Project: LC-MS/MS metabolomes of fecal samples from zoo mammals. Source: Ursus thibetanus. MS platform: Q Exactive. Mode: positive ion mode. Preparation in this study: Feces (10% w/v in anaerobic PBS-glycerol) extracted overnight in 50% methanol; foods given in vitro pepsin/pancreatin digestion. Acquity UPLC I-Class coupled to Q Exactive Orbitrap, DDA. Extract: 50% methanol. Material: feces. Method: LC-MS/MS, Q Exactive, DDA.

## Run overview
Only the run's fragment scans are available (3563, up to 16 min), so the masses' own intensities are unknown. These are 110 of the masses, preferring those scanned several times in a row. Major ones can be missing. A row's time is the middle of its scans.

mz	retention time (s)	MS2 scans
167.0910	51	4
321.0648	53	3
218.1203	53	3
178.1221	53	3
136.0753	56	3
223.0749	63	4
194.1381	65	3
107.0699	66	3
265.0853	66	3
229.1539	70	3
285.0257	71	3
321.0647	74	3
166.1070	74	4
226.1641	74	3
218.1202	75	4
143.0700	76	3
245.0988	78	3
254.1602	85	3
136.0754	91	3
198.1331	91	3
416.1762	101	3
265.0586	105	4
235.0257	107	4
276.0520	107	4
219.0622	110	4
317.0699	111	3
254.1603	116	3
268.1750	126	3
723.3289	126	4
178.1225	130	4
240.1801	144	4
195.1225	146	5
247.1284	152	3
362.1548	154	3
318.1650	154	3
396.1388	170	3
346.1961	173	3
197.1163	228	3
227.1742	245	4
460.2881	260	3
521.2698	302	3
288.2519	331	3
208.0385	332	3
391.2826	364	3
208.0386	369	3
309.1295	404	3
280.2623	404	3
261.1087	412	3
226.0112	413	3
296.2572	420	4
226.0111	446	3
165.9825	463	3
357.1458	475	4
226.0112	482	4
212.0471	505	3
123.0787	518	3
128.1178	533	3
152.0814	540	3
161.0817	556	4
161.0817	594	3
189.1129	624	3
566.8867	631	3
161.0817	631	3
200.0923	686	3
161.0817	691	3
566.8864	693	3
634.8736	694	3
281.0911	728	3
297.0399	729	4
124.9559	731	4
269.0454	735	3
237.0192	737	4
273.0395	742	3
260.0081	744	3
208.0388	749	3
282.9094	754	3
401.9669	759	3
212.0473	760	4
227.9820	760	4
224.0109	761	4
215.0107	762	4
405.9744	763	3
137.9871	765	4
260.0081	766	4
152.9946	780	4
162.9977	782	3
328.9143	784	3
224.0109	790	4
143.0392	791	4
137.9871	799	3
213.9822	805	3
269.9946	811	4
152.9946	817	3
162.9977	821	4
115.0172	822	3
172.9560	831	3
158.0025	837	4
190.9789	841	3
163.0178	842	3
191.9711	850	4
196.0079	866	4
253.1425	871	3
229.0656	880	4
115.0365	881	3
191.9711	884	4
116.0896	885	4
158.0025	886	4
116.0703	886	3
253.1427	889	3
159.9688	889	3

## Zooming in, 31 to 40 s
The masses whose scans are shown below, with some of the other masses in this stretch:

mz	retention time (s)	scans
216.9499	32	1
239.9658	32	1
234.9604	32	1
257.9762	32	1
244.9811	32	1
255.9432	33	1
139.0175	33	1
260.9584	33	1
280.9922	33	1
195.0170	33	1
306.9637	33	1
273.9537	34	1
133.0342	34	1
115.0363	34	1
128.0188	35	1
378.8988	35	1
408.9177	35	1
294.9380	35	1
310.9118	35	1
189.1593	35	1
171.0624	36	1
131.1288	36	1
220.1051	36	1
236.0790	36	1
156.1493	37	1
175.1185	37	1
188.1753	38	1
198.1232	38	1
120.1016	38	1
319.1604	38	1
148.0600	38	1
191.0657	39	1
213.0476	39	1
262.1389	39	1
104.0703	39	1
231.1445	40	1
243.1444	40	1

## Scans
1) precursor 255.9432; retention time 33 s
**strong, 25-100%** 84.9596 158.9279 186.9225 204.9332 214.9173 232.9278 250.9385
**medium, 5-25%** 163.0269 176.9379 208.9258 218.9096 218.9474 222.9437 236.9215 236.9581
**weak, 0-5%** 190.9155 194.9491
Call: Likely inorganic or metal-containing ion. (p = 0.80)

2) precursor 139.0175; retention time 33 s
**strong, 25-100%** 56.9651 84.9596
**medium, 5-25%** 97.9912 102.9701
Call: Likely inorganic or metal-containing ion. (p = 0.80)

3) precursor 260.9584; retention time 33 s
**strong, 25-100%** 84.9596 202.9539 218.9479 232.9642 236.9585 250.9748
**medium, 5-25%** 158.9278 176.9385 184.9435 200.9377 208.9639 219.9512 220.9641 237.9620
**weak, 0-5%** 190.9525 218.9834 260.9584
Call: Likely inorganic or metal-containing ion. (p = 0.80)

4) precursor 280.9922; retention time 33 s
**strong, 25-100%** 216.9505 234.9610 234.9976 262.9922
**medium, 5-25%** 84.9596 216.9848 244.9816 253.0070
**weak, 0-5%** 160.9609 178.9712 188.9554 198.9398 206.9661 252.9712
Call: Likely inorganic or metal-containing ion. (p = 0.80)

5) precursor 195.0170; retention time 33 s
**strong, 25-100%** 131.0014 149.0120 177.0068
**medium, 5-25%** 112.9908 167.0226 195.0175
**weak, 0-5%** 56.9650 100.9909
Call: Likely metal adduct ion. (p = 0.89)

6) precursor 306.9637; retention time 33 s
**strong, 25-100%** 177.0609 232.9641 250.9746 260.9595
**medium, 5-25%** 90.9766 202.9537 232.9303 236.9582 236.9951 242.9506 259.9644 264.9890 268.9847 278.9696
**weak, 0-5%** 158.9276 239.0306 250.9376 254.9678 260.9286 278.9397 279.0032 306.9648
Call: Likely inorganic or metal-containing ion. (p = 0.80)

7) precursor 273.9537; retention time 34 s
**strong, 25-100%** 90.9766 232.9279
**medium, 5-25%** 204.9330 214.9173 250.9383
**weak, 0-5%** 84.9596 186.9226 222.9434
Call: Likely inorganic or metal-containing ion. (p = 0.80)

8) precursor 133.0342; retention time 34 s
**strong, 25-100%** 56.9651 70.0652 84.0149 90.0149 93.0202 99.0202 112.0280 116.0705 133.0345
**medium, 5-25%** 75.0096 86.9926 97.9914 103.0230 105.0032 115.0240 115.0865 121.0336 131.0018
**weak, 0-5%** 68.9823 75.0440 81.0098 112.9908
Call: Probably not a sample metabolite as such: magnesium adduct ion, MgC3H9O4+. (p = 0.71)

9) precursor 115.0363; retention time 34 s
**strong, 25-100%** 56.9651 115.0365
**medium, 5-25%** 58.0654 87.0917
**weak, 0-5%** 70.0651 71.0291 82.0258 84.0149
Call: No annotation.

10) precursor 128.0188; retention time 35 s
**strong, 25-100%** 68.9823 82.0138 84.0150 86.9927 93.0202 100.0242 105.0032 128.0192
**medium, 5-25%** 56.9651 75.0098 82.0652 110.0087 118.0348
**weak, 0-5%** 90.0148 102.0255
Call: Probably not a sample metabolite as such: magnesium adduct ion, MgC3H6NO3+. (p = 0.69)

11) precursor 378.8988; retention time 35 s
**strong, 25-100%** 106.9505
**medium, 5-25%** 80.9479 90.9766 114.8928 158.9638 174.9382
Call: Likely inorganic or metal-containing ion. (p = 0.80)

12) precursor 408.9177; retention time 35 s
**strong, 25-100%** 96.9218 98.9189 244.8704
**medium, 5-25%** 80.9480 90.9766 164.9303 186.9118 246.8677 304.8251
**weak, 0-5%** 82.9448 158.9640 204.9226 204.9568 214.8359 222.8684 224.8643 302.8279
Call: Likely inorganic or metal-containing ion. (p = 0.80)

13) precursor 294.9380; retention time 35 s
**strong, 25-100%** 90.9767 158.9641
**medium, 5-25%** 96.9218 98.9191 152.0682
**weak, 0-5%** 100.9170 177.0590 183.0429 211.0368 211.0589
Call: Likely salt cluster ion. (p = 0.80)

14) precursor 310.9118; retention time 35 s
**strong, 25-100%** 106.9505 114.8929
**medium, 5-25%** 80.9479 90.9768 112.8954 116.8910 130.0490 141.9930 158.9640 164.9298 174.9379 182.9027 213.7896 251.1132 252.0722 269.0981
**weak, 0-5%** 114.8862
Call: Likely inorganic or metal-containing ion. (p = 0.80)

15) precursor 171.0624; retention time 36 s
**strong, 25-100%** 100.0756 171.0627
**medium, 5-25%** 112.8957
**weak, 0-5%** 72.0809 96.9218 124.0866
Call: Best ion formula, uncertain: C6H12NaO4+. A better scan would help confirm this.

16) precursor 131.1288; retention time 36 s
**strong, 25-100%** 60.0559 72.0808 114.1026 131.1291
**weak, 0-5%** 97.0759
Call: Best structure, with high confidence: Agmatine, N=C(N)NCCCCN (C5H14N4, [M+H]+). (p = 0.95).
Chance of each structure for C5H14N4 [M+H]+: Agmatine, N=C(N)NCCCCN, p=0.95 | other, p=0.05
Peaks: m/z 72.0808 C4H10N+ from *CCCCN | m/z 114.1026 C5H12N3+ (NH3 lost) | m/z 131.1291 precursor

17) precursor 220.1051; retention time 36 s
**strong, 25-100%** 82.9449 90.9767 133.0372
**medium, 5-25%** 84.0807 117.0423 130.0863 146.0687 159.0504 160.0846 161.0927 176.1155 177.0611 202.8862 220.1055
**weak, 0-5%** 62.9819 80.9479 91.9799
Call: Best ion formula, uncertain: C9H15N3NaO2+. The call may need more than this one scan.

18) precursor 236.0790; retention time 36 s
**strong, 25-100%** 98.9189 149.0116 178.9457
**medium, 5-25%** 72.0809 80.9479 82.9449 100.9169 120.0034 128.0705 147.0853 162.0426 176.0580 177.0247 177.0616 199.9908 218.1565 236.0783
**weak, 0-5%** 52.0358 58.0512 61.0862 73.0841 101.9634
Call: Small ions: 128.0705 C6H10NO2+, 72.0809 C4H10N+.

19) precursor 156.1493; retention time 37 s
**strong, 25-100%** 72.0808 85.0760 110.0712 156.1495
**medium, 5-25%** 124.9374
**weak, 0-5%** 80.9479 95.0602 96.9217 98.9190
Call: Best ion formula, uncertain: C8H18N3+. (p = 0.70).
Peaks: m/z 72.0808 C4H10N+ (C4H8N2 lost) | m/z 85.0760 C4H9N2+ (C4H9N lost) | m/z 156.1495 precursor

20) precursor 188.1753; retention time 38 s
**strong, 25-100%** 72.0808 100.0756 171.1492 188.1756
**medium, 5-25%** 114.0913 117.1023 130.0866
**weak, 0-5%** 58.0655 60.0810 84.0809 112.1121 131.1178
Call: Best structure, with high confidence: N8-Acetylspermidine, CC(=O)NCCCCNCCCN (C9H21N3O, [M+H]+). (p = 0.94).
Chance of each structure for C9H21N3O [M+H]+: N8-Acetylspermidine, CC(=O)NCCCCNCCCN, p=0.94 | other, p=0.06
Peaks: m/z 58.0655 C3H8N+ | m/z 72.0808 C4H10N+ | m/z 84.0809 C5H10N+ | m/z 100.0756 C5H10NO+ from *CCCNC(C)=O | m/z 112.1121 C7H14N+ (C2H8N2O lost) | m/z 114.0913 C6H12NO+ from *CCCCNC(C)=O | m/z 117.1023 C5H13N2O+ (C4H9N lost) | m/z 131.1178 C6H15N2O+ from *NCCCCNC(C)=O | m/z 171.1492 C9H19N2O+ (NH3 lost) | m/z 188.1756 precursor

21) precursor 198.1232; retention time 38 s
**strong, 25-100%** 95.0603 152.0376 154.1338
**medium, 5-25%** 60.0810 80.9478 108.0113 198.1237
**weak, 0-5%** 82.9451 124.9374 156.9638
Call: Precursor loses CO2 to 154.1338. Small ions: 154.1338 C8H16N3+, 95.0603 C5H7N2+, 60.0810 C3H10N+.

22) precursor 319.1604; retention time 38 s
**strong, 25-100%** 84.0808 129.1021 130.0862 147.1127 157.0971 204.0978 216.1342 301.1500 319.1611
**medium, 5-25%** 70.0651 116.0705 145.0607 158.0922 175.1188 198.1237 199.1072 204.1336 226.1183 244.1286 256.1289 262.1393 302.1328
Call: C12H23N4O6+; most likely C12H22N4O6 as [M+H]+. No structure assigned. (p = 1.00).
Peaks: m/z 70.0651 C4H8N+ | m/z 84.0808 C5H10N+ | m/z 116.0705 C5H10NO2+ | m/z 129.1021 C6H13N2O+ | m/z 130.0862 C6H12NO2+ | m/z 145.0607 C5H9N2O3+ | m/z 147.1127 C6H15N2O2+ | m/z 157.0971 C7H13N2O2+ | m/z 158.0922 C6H12N3O2+ | m/z 175.1188 C6H15N4O2+ | m/z 198.1237 C9H16N3O2+ | m/z 199.1072 C9H15N2O3+ | m/z 204.0978 C7H14N3O4+ | m/z 204.1336 C8H18N3O3+ | m/z 216.1342 C9H18N3O3+ | m/z 226.1183 C10H16N3O3+ (C2H7NO3 lost) | m/z 244.1286 C10H18N3O4+ (C2H5NO2 lost) | m/z 256.1289 C11H18N3O4+ (CH5NO2 lost) | m/z 262.1393 C10H20N3O5+ (C2H3NO lost) | m/z 301.1500 C12H21N4O5+ (H2O lost) | m/z 319.1611 precursor

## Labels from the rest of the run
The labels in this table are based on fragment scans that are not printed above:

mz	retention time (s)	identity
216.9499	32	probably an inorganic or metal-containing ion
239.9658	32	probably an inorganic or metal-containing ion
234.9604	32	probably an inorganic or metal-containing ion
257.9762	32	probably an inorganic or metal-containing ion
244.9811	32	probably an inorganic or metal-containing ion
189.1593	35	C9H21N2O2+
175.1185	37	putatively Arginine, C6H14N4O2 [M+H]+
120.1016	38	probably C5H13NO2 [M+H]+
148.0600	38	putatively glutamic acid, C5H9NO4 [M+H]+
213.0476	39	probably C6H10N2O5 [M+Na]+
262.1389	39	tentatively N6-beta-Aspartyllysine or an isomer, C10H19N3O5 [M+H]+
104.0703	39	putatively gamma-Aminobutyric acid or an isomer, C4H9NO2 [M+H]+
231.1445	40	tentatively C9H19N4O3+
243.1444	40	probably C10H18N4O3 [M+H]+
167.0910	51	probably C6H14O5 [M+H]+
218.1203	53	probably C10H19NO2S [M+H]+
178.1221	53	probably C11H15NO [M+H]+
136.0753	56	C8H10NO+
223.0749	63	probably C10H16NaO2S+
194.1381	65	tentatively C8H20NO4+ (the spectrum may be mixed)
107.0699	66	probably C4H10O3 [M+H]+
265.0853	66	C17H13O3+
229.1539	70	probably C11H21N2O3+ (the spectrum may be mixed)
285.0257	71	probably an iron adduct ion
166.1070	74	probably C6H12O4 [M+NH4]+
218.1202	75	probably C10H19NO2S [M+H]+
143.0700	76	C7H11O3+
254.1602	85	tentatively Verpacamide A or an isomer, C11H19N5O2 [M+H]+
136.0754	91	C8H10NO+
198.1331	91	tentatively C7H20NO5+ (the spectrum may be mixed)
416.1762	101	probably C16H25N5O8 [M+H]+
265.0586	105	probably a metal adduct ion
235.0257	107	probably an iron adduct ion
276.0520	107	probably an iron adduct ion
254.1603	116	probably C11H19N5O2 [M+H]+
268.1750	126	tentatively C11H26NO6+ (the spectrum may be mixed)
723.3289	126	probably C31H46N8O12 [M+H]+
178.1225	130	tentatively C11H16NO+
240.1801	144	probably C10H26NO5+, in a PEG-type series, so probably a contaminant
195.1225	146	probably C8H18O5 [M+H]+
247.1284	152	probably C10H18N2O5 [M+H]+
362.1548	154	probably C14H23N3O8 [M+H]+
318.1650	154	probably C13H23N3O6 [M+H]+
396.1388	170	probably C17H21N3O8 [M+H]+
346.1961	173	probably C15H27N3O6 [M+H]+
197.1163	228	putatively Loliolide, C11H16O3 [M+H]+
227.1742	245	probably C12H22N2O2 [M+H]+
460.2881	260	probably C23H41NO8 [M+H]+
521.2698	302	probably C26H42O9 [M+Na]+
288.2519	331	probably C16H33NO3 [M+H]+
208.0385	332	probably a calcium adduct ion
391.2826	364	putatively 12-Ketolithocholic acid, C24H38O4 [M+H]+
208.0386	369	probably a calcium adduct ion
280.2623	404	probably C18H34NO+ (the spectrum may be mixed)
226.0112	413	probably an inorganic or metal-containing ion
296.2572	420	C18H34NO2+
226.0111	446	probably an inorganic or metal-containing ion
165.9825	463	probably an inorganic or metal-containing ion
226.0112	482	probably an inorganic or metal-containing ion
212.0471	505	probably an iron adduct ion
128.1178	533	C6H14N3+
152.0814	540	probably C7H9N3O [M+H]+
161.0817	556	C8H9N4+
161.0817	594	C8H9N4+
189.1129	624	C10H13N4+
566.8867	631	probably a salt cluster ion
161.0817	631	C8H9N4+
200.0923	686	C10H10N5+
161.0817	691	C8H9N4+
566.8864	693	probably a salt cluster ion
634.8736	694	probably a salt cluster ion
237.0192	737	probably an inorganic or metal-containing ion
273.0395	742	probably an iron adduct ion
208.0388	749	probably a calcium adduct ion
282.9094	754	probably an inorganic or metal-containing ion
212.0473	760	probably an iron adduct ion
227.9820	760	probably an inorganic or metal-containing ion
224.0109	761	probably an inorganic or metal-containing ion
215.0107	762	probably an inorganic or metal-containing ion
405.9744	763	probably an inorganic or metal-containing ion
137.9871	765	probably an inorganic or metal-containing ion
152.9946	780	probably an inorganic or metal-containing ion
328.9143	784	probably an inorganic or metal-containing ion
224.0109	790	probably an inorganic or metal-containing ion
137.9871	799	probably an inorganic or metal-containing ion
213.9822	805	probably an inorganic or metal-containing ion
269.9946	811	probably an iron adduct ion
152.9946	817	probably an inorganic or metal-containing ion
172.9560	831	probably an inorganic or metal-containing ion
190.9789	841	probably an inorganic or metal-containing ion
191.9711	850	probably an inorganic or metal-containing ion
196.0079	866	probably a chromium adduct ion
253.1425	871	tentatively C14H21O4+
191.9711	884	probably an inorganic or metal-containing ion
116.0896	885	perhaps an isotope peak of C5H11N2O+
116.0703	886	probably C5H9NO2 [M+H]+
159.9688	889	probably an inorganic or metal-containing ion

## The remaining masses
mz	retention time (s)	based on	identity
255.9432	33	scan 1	probably an inorganic or metal-containing ion
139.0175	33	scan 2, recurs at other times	probably an inorganic or metal-containing ion (perhaps background, or a peak's tail)
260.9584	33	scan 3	probably an inorganic or metal-containing ion
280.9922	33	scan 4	probably an inorganic or metal-containing ion
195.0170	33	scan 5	probably a metal adduct ion
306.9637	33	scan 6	probably an inorganic or metal-containing ion
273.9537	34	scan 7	probably an inorganic or metal-containing ion
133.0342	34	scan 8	probably a magnesium adduct ion
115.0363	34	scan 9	no label
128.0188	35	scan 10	probably a magnesium adduct ion
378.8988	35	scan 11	probably an inorganic or metal-containing ion
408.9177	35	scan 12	probably an inorganic or metal-containing ion
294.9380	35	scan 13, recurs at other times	probably a salt cluster ion (perhaps background, or a peak's tail)
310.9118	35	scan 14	probably an inorganic or metal-containing ion
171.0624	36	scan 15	tentatively C6H12NaO4+
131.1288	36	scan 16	Agmatine, C5H14N4 [M+H]+
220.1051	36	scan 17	tentatively C9H15N3NaO2+
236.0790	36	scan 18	no label
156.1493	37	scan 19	tentatively C8H18N3+
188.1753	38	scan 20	N8-Acetylspermidine, C9H21N3O [M+H]+
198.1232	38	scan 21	no label
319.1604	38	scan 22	probably C12H22N4O6 [M+H]+
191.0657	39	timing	probably [M+H]+ of the molecule that gives 213.0476 (C6H10N2O5)
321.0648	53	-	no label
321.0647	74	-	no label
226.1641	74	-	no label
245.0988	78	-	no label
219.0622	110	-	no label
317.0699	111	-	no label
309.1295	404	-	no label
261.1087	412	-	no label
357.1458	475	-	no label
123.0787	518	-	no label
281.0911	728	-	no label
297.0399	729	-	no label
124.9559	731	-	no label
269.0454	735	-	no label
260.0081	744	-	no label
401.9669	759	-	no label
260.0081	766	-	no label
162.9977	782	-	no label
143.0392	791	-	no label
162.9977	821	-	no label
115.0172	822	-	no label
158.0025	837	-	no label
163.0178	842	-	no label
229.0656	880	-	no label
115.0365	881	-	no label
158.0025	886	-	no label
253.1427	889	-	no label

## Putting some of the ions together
- At 39 s, 2 masses probably come from one molecule, C6H10N2O5: 213.0476 [M+Na]+ and 191.0657 [M+H]+.